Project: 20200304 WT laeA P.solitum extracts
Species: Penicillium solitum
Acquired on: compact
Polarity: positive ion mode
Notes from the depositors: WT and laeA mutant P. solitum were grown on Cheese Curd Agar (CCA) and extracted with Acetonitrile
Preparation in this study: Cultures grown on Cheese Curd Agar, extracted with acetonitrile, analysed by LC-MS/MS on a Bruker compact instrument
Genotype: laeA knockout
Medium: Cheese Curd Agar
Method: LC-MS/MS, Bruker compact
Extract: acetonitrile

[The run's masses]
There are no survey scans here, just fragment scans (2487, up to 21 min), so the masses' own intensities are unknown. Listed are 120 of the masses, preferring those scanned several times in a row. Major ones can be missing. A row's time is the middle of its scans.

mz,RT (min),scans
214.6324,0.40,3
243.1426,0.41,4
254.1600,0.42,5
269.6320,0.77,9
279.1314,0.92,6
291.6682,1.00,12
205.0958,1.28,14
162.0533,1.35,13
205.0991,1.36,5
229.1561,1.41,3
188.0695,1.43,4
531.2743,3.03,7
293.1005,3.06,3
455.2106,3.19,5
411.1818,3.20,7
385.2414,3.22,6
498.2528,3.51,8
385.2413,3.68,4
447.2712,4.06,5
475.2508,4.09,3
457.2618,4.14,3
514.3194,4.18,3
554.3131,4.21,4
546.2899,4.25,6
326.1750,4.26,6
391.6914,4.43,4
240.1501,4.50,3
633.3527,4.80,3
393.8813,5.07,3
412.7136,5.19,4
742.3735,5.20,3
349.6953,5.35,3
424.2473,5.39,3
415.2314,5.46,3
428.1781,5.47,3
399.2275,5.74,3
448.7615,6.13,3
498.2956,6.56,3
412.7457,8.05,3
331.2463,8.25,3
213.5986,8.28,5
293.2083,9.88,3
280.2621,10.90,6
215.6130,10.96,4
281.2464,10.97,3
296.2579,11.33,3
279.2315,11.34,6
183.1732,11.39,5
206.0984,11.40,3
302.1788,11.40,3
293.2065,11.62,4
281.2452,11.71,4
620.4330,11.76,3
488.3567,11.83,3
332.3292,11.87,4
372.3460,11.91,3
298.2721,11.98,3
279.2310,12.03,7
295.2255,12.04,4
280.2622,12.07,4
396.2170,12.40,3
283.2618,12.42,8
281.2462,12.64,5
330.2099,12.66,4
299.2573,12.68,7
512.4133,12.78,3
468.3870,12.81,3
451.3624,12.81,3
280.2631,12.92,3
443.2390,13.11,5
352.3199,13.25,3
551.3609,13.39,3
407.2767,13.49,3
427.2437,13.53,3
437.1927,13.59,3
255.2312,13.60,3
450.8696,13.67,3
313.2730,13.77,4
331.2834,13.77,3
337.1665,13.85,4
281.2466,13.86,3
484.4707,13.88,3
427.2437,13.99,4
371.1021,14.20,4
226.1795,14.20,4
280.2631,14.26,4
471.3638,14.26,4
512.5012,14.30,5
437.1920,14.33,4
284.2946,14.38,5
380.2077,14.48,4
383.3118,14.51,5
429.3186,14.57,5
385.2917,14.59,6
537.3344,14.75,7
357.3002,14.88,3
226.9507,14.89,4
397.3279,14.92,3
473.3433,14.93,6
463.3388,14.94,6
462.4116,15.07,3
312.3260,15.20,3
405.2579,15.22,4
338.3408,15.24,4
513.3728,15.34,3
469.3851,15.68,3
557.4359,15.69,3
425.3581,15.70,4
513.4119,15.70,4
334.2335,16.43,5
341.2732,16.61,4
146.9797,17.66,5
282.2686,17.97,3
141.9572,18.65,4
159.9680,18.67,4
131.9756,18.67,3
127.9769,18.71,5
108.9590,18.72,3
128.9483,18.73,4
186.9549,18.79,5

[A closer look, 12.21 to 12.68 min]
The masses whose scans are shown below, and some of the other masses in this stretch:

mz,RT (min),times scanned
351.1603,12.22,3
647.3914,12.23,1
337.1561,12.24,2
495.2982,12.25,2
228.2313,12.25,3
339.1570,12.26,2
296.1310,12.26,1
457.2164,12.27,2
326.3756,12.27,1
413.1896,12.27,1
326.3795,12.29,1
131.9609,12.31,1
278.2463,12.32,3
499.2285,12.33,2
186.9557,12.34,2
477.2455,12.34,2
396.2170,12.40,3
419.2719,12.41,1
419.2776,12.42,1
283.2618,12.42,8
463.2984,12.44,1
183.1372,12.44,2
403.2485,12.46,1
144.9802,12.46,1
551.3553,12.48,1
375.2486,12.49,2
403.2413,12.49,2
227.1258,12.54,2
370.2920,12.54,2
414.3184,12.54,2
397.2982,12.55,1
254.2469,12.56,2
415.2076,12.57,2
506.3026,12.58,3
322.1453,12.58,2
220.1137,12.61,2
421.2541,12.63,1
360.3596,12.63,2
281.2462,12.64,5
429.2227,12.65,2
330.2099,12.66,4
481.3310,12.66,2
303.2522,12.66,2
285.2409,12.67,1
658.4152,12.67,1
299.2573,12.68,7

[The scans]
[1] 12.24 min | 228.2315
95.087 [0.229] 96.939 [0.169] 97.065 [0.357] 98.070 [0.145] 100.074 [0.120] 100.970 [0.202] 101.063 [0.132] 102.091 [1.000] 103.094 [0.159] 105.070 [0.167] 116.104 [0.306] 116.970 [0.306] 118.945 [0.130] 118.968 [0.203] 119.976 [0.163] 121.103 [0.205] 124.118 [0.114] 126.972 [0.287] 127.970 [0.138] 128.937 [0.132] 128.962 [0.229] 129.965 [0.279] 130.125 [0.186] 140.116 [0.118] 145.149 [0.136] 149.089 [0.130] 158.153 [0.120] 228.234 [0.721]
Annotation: Tentative composition C14H30NO+. A better scan would help confirm this. Much of the strong signal is not assigned to this ion.

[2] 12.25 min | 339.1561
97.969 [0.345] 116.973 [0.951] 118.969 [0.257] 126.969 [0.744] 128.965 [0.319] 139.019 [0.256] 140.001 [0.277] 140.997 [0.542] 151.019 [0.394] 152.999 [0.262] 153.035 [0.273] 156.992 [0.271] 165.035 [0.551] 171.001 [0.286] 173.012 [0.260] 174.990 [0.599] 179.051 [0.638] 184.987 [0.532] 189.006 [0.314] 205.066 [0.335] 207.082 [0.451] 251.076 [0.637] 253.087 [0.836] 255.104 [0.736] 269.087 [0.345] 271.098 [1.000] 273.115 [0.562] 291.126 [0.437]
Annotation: Likely iron adduct ion: FeC15H32O3Na+.

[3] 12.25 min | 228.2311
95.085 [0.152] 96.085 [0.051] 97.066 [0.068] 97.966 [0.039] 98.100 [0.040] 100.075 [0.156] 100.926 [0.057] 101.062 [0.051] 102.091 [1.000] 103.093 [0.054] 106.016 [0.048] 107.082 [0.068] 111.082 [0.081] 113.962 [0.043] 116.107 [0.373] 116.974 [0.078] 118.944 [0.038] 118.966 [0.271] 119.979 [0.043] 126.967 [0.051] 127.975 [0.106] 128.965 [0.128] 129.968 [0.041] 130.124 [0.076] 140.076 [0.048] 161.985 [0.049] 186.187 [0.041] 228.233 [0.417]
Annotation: Likely formula C14H29NO ([M+H]+, ion C14H30NO+).
Structure candidates for C14H29NO [M+H]+, most likely first: NN-Dimethyllauramide, CCCCCCCCCCCC(=O)N(C)C 0.38 | Tetradecanamide, CCCCCCCCCCCCCC(N)=O 0.05 | something else 0.57
Peaks: 228.233 C14H30NO+ precursor | 186.187 C11H24NO+ (C3H6 lost) | 130.124 C7H16NO+ (C7H14 lost) | 116.107 C6H14NO+ (C8H16 lost) | 111.082 C7H11O+ | 102.091 C5H12NO+ (C9H18 lost) | 100.075 C5H10NO+ (C9H20 lost) | 97.066 C6H9O+ | 95.085 C7H11+

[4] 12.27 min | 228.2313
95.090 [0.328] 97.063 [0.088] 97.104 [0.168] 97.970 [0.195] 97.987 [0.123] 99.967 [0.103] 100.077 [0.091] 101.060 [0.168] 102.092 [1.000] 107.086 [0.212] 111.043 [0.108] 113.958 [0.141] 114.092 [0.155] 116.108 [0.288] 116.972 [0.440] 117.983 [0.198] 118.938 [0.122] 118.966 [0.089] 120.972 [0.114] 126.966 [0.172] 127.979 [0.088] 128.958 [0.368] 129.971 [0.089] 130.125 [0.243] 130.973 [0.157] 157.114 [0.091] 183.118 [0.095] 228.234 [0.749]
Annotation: Tentative composition C14H30NO+. A better scan would help confirm this. Much of the strong signal is not assigned to this ion.

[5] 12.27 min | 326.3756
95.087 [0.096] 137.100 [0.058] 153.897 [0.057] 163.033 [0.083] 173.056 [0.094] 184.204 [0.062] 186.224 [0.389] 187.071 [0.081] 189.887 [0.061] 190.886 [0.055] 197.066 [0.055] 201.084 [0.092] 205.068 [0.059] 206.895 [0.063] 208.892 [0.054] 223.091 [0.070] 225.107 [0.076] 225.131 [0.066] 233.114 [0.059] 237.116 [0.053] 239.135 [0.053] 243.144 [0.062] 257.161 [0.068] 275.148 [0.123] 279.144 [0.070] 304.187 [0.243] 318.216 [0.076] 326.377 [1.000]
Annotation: Tentatively Didecyl-dimethylammonium, CCCCCCCCCC[N+](C)(C)CCCCCCCCCC or a related isomer (C22H48N, [M]+).

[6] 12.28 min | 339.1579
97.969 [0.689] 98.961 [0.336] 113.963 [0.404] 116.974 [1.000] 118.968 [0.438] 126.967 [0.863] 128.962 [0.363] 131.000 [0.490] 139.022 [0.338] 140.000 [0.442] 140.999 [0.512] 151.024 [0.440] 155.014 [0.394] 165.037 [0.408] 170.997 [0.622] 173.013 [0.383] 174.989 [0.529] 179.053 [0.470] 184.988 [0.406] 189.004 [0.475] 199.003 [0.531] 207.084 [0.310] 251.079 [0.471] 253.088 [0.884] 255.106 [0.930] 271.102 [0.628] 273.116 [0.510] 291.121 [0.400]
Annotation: Likely iron adduct ion: FeC15H32O3Na+.

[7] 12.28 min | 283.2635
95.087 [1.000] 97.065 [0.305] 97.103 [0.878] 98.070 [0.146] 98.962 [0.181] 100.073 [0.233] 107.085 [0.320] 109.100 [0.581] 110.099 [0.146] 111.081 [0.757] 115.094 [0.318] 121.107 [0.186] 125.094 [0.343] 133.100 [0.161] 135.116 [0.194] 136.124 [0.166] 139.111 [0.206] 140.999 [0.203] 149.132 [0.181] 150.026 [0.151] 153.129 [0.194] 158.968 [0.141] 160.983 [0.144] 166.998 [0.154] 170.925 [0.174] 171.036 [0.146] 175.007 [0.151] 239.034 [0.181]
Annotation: Tentative composition C18H35O2+.
Peaks: 153.129 C10H17O+ (C8H18O lost) | 149.132 C11H17+ | 139.111 C9H15O+ (C9H20O lost) | 135.116 C10H15+ | 133.100 C10H13+ | 125.094 C8H13O+ (C10H22O lost) | 111.081 C7H11O+ (C11H24O lost) | 109.100 C8H13+ (C10H22O2 lost) | 107.085 C8H11+ | 97.103 C7H13+ (C11H22O2 lost) | 97.065 C6H9O+ (C12H26O lost) | 95.087 C7H11+ (C11H24O2 lost)

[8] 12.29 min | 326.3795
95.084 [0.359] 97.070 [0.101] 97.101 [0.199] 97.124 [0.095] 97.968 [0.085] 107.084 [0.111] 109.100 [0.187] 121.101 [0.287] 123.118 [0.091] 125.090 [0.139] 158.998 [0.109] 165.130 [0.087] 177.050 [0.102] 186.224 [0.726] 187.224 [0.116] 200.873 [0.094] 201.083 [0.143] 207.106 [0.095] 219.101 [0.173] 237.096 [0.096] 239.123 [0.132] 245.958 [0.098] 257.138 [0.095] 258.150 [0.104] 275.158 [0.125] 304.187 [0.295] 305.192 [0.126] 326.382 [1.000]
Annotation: Tentative composition C22H48N+. A better scan would help confirm this. Much of the strong signal is not assigned to this ion.

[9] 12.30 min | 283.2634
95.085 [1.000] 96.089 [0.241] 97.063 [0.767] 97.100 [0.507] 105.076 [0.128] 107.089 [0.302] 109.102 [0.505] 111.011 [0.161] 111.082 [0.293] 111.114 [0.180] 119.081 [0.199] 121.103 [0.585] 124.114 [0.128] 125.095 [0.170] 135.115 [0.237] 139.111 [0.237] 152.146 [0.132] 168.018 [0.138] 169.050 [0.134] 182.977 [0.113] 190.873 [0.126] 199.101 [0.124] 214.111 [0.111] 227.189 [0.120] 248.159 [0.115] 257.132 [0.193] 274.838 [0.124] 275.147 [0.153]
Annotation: The ion is C18H35O2+. Much of the strong signal is not assigned to this ion.

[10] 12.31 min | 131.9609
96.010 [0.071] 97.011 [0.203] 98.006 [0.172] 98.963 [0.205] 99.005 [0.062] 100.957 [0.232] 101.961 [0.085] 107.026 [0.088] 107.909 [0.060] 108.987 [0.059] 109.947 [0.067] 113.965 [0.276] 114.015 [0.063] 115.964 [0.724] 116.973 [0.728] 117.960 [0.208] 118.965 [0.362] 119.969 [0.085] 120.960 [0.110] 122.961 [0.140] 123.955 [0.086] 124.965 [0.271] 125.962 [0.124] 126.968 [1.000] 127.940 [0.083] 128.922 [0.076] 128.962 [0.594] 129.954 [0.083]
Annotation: Reads as inorganic or metal-containing ion.

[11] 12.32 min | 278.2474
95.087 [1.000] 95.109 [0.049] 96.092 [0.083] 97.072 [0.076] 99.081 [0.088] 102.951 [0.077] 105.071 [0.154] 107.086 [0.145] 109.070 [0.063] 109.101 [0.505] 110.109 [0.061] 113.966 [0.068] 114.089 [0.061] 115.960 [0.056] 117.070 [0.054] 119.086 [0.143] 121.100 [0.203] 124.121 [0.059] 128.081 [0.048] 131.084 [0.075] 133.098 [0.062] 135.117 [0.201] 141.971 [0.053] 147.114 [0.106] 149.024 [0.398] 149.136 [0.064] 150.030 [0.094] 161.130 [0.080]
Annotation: Tentative composition C18H32NO+.
Peaks: 135.117 C10H15+ (C8H17NO lost) | 131.084 C10H11+ | 121.100 C9H13+ (C9H19NO lost) | 119.086 C9H11+ (C9H21NO lost) | 117.070 C9H9+ | 109.101 C8H13+ (C10H19NO lost) | 107.086 C8H11+ (C10H21NO lost) | 105.071 C8H9+ (C10H23NO lost) | 99.081 C6H11O+ (C12H21N lost) | 95.087 C7H11+ (C11H21NO lost)

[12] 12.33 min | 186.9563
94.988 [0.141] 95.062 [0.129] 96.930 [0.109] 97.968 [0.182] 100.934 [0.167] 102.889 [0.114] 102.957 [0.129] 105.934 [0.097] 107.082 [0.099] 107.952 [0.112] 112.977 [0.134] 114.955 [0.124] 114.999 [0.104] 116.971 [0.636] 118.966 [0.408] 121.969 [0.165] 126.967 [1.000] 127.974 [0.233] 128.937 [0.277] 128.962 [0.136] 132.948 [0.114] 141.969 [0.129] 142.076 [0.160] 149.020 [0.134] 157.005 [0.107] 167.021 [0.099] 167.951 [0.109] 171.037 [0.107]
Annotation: Reads as inorganic or metal-containing ion. A better scan would help confirm this.

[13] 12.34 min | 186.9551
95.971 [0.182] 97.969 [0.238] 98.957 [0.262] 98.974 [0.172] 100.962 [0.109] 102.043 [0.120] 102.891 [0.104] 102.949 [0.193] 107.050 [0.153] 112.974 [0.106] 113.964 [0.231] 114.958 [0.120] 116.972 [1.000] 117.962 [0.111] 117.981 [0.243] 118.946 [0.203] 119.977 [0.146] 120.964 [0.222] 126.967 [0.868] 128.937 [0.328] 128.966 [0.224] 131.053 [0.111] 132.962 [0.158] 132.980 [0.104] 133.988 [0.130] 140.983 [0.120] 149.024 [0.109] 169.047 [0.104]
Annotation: Reads as inorganic or metal-containing ion. A better scan would help confirm this.

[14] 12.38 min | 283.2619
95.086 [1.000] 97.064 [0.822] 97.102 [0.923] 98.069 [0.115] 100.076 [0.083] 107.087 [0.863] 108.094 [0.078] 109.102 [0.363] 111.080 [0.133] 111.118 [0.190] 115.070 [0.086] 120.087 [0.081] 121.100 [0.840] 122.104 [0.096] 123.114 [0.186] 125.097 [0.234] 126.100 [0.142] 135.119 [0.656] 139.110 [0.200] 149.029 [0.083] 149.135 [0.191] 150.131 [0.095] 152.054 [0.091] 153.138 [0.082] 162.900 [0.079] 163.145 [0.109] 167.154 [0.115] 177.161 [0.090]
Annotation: Tentative composition C18H35O2+.
Peaks: 139.110 C9H15O+ (C9H20O lost) | 135.119 C10H15+ | 125.097 C8H13O+ (C10H22O lost) | 121.100 C9H13+ | 111.118 C8H15+ (C10H20O2 lost) | 111.080 C7H11O+ (C11H24O lost) | 109.102 C8H13+ (C10H22O2 lost) | 107.087 C8H11+ | 97.102 C7H13+ (C11H22O2 lost) | 97.064 C6H9O+ (C12H26O lost) | 95.086 C7H11+ (C11H24O2 lost)

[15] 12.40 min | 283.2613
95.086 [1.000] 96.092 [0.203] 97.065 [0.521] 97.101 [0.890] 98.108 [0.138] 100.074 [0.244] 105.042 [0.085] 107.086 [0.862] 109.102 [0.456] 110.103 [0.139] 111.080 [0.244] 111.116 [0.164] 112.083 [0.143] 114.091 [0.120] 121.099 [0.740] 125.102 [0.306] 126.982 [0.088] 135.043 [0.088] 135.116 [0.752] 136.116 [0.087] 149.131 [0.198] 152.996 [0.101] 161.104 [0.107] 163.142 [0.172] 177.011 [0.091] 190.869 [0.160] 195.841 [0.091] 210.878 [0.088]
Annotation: Tentative composition C18H35O2+.
Peaks: 149.131 C11H17+ | 135.116 C10H15+ | 111.116 C8H15+ (C10H20O2 lost) | 111.080 C7H11O+ (C11H24O lost) | 109.102 C8H13+ (C10H22O2 lost) | 107.086 C8H11+ | 97.101 C7H13+ (C11H22O2 lost) | 97.065 C6H9O+ (C12H26O lost) | 95.086 C7H11+ (C11H24O2 lost)

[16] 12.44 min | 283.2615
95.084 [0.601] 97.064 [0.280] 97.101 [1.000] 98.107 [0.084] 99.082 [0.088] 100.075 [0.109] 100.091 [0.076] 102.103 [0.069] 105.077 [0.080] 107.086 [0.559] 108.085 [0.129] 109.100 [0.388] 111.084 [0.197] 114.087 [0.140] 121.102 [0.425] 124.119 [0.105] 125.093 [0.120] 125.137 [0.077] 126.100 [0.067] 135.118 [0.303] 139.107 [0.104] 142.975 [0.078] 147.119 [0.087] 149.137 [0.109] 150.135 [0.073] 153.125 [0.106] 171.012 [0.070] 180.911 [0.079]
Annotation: The ion is C18H35O2+.
Peaks: 147.119 C11H15+ | 135.118 C10H15+ | 121.102 C9H13+ | 109.100 C8H13+ (C10H22O2 lost) | 107.086 C8H11+ | 99.082 C6H11O+ (C12H24O lost) | 97.101 C7H13+ (C11H22O2 lost) | 97.064 C6H9O+ (C12H26O lost) | 95.084 C7H11+ (C11H24O2 lost)

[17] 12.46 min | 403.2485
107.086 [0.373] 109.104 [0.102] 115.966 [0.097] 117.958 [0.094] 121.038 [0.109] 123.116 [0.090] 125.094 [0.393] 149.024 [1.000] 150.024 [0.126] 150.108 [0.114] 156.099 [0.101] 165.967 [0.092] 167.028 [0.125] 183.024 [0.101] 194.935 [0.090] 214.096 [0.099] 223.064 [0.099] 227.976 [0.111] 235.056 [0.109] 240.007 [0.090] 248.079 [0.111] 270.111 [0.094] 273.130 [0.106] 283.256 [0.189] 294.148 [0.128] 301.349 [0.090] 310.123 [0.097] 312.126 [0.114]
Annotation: Tentative composition C24H35O5+. Much of the strong signal is not assigned to this ion.

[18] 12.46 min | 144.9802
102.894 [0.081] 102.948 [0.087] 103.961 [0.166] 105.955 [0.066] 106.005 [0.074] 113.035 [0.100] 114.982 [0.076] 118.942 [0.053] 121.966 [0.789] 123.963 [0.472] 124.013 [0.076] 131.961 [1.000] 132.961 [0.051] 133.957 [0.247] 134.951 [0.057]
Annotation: Reads as inorganic or metal-containing ion. A better scan would help confirm this.

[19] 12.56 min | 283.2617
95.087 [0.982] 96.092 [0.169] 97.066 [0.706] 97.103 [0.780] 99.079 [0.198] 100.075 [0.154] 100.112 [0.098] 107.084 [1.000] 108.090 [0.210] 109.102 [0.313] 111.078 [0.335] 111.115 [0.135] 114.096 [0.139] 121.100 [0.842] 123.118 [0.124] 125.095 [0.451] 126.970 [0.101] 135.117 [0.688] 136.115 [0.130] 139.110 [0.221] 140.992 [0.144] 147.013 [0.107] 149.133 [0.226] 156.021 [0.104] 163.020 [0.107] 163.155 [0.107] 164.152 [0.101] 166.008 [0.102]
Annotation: Tentative composition C18H35O2+.
Peaks: 149.133 C11H17+ | 135.117 C10H15+ | 125.095 C8H13O+ (C10H22O lost) | 123.118 C9H15+ (C9H20O2 lost) | 121.100 C9H13+ | 111.115 C8H15+ (C10H20O2 lost) | 109.102 C8H13+ (C10H22O2 lost) | 107.084 C8H11+ | 99.079 C6H11O+ (C12H24O lost) | 97.066 C6H9O+ (C12H26O lost) | 95.087 C7H11+ (C11H24O2 lost)

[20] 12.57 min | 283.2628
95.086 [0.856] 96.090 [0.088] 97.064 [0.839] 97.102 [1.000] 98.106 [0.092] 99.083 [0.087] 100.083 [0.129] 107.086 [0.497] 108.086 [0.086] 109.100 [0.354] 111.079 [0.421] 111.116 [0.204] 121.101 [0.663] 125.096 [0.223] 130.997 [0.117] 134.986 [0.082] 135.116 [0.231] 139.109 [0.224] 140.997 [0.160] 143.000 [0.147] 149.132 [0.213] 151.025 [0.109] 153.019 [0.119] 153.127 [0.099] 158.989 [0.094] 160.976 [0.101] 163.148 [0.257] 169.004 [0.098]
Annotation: The ion is C18H35O2+.
Peaks: 153.127 C10H17O+ (C8H18O lost) | 149.132 C11H17+ | 135.116 C10H15+ | 125.096 C8H13O+ (C10H22O lost) | 121.101 C9H13+ | 111.116 C8H15+ (C10H20O2 lost) | 111.079 C7H11O+ (C11H24O lost) | 109.100 C8H13+ (C10H22O2 lost) | 107.086 C8H11+ | 97.102 C7H13+ (C11H22O2 lost) | 97.064 C6H9O+ (C12H26O lost) | 95.086 C7H11+ (C11H24O2 lost)

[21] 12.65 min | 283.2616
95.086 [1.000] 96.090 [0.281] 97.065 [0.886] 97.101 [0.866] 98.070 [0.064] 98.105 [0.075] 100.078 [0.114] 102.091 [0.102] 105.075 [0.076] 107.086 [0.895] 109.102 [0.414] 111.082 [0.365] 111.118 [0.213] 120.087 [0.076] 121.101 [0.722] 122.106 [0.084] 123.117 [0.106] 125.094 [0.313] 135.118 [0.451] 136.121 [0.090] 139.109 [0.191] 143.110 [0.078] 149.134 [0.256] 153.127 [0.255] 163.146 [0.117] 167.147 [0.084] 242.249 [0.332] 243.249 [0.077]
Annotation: Tentative composition C18H35O2+.
Peaks: 153.127 C10H17O+ (C8H18O lost) | 149.134 C11H17+ | 135.118 C10H15+ | 125.094 C8H13O+ (C10H22O lost) | 123.117 C9H15+ (C9H20O2 lost) | 121.101 C9H13+ | 111.118 C8H15+ (C10H20O2 lost) | 111.082 C7H11O+ (C11H24O lost) | 109.102 C8H13+ (C10H22O2 lost) | 107.086 C8H11+ | 97.101 C7H13+ (C11H22O2 lost) | 97.065 C6H9O+ (C12H26O lost) | 95.086 C7H11+ (C11H24O2 lost)

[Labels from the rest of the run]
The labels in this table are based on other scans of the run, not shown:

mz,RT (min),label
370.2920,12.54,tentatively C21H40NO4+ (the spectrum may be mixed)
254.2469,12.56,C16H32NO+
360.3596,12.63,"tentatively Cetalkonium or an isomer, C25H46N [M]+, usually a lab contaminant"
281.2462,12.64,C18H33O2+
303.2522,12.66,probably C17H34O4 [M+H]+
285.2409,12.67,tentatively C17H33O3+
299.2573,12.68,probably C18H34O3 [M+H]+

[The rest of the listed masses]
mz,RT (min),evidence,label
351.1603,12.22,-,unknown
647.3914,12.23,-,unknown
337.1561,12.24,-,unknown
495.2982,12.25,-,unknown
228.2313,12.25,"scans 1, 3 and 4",probably C14H29NO [M+H]+
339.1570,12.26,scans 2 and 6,probably an iron adduct ion
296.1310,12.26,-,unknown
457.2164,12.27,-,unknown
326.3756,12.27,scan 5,"tentatively Didecyl-dimethylammonium or an isomer, C22H48N [M]+, usually a lab contaminant"
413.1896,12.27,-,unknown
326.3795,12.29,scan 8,tentatively C22H48N+ (the spectrum may be mixed)
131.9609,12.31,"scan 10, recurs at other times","probably an inorganic or metal-containing ion (perhaps background, or a peak's tail)"
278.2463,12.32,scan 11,tentatively C18H32NO+
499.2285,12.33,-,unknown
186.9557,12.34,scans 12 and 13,probably an inorganic or metal-containing ion
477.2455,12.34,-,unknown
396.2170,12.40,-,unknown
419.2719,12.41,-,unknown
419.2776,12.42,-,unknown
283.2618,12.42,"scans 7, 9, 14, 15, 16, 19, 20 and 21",tentatively C18H35O2+
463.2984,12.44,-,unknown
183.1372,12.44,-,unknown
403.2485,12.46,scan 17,tentatively C24H35O5+ (the spectrum may be mixed)
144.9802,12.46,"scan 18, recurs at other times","probably an inorganic or metal-containing ion (perhaps background, or a peak's tail)"
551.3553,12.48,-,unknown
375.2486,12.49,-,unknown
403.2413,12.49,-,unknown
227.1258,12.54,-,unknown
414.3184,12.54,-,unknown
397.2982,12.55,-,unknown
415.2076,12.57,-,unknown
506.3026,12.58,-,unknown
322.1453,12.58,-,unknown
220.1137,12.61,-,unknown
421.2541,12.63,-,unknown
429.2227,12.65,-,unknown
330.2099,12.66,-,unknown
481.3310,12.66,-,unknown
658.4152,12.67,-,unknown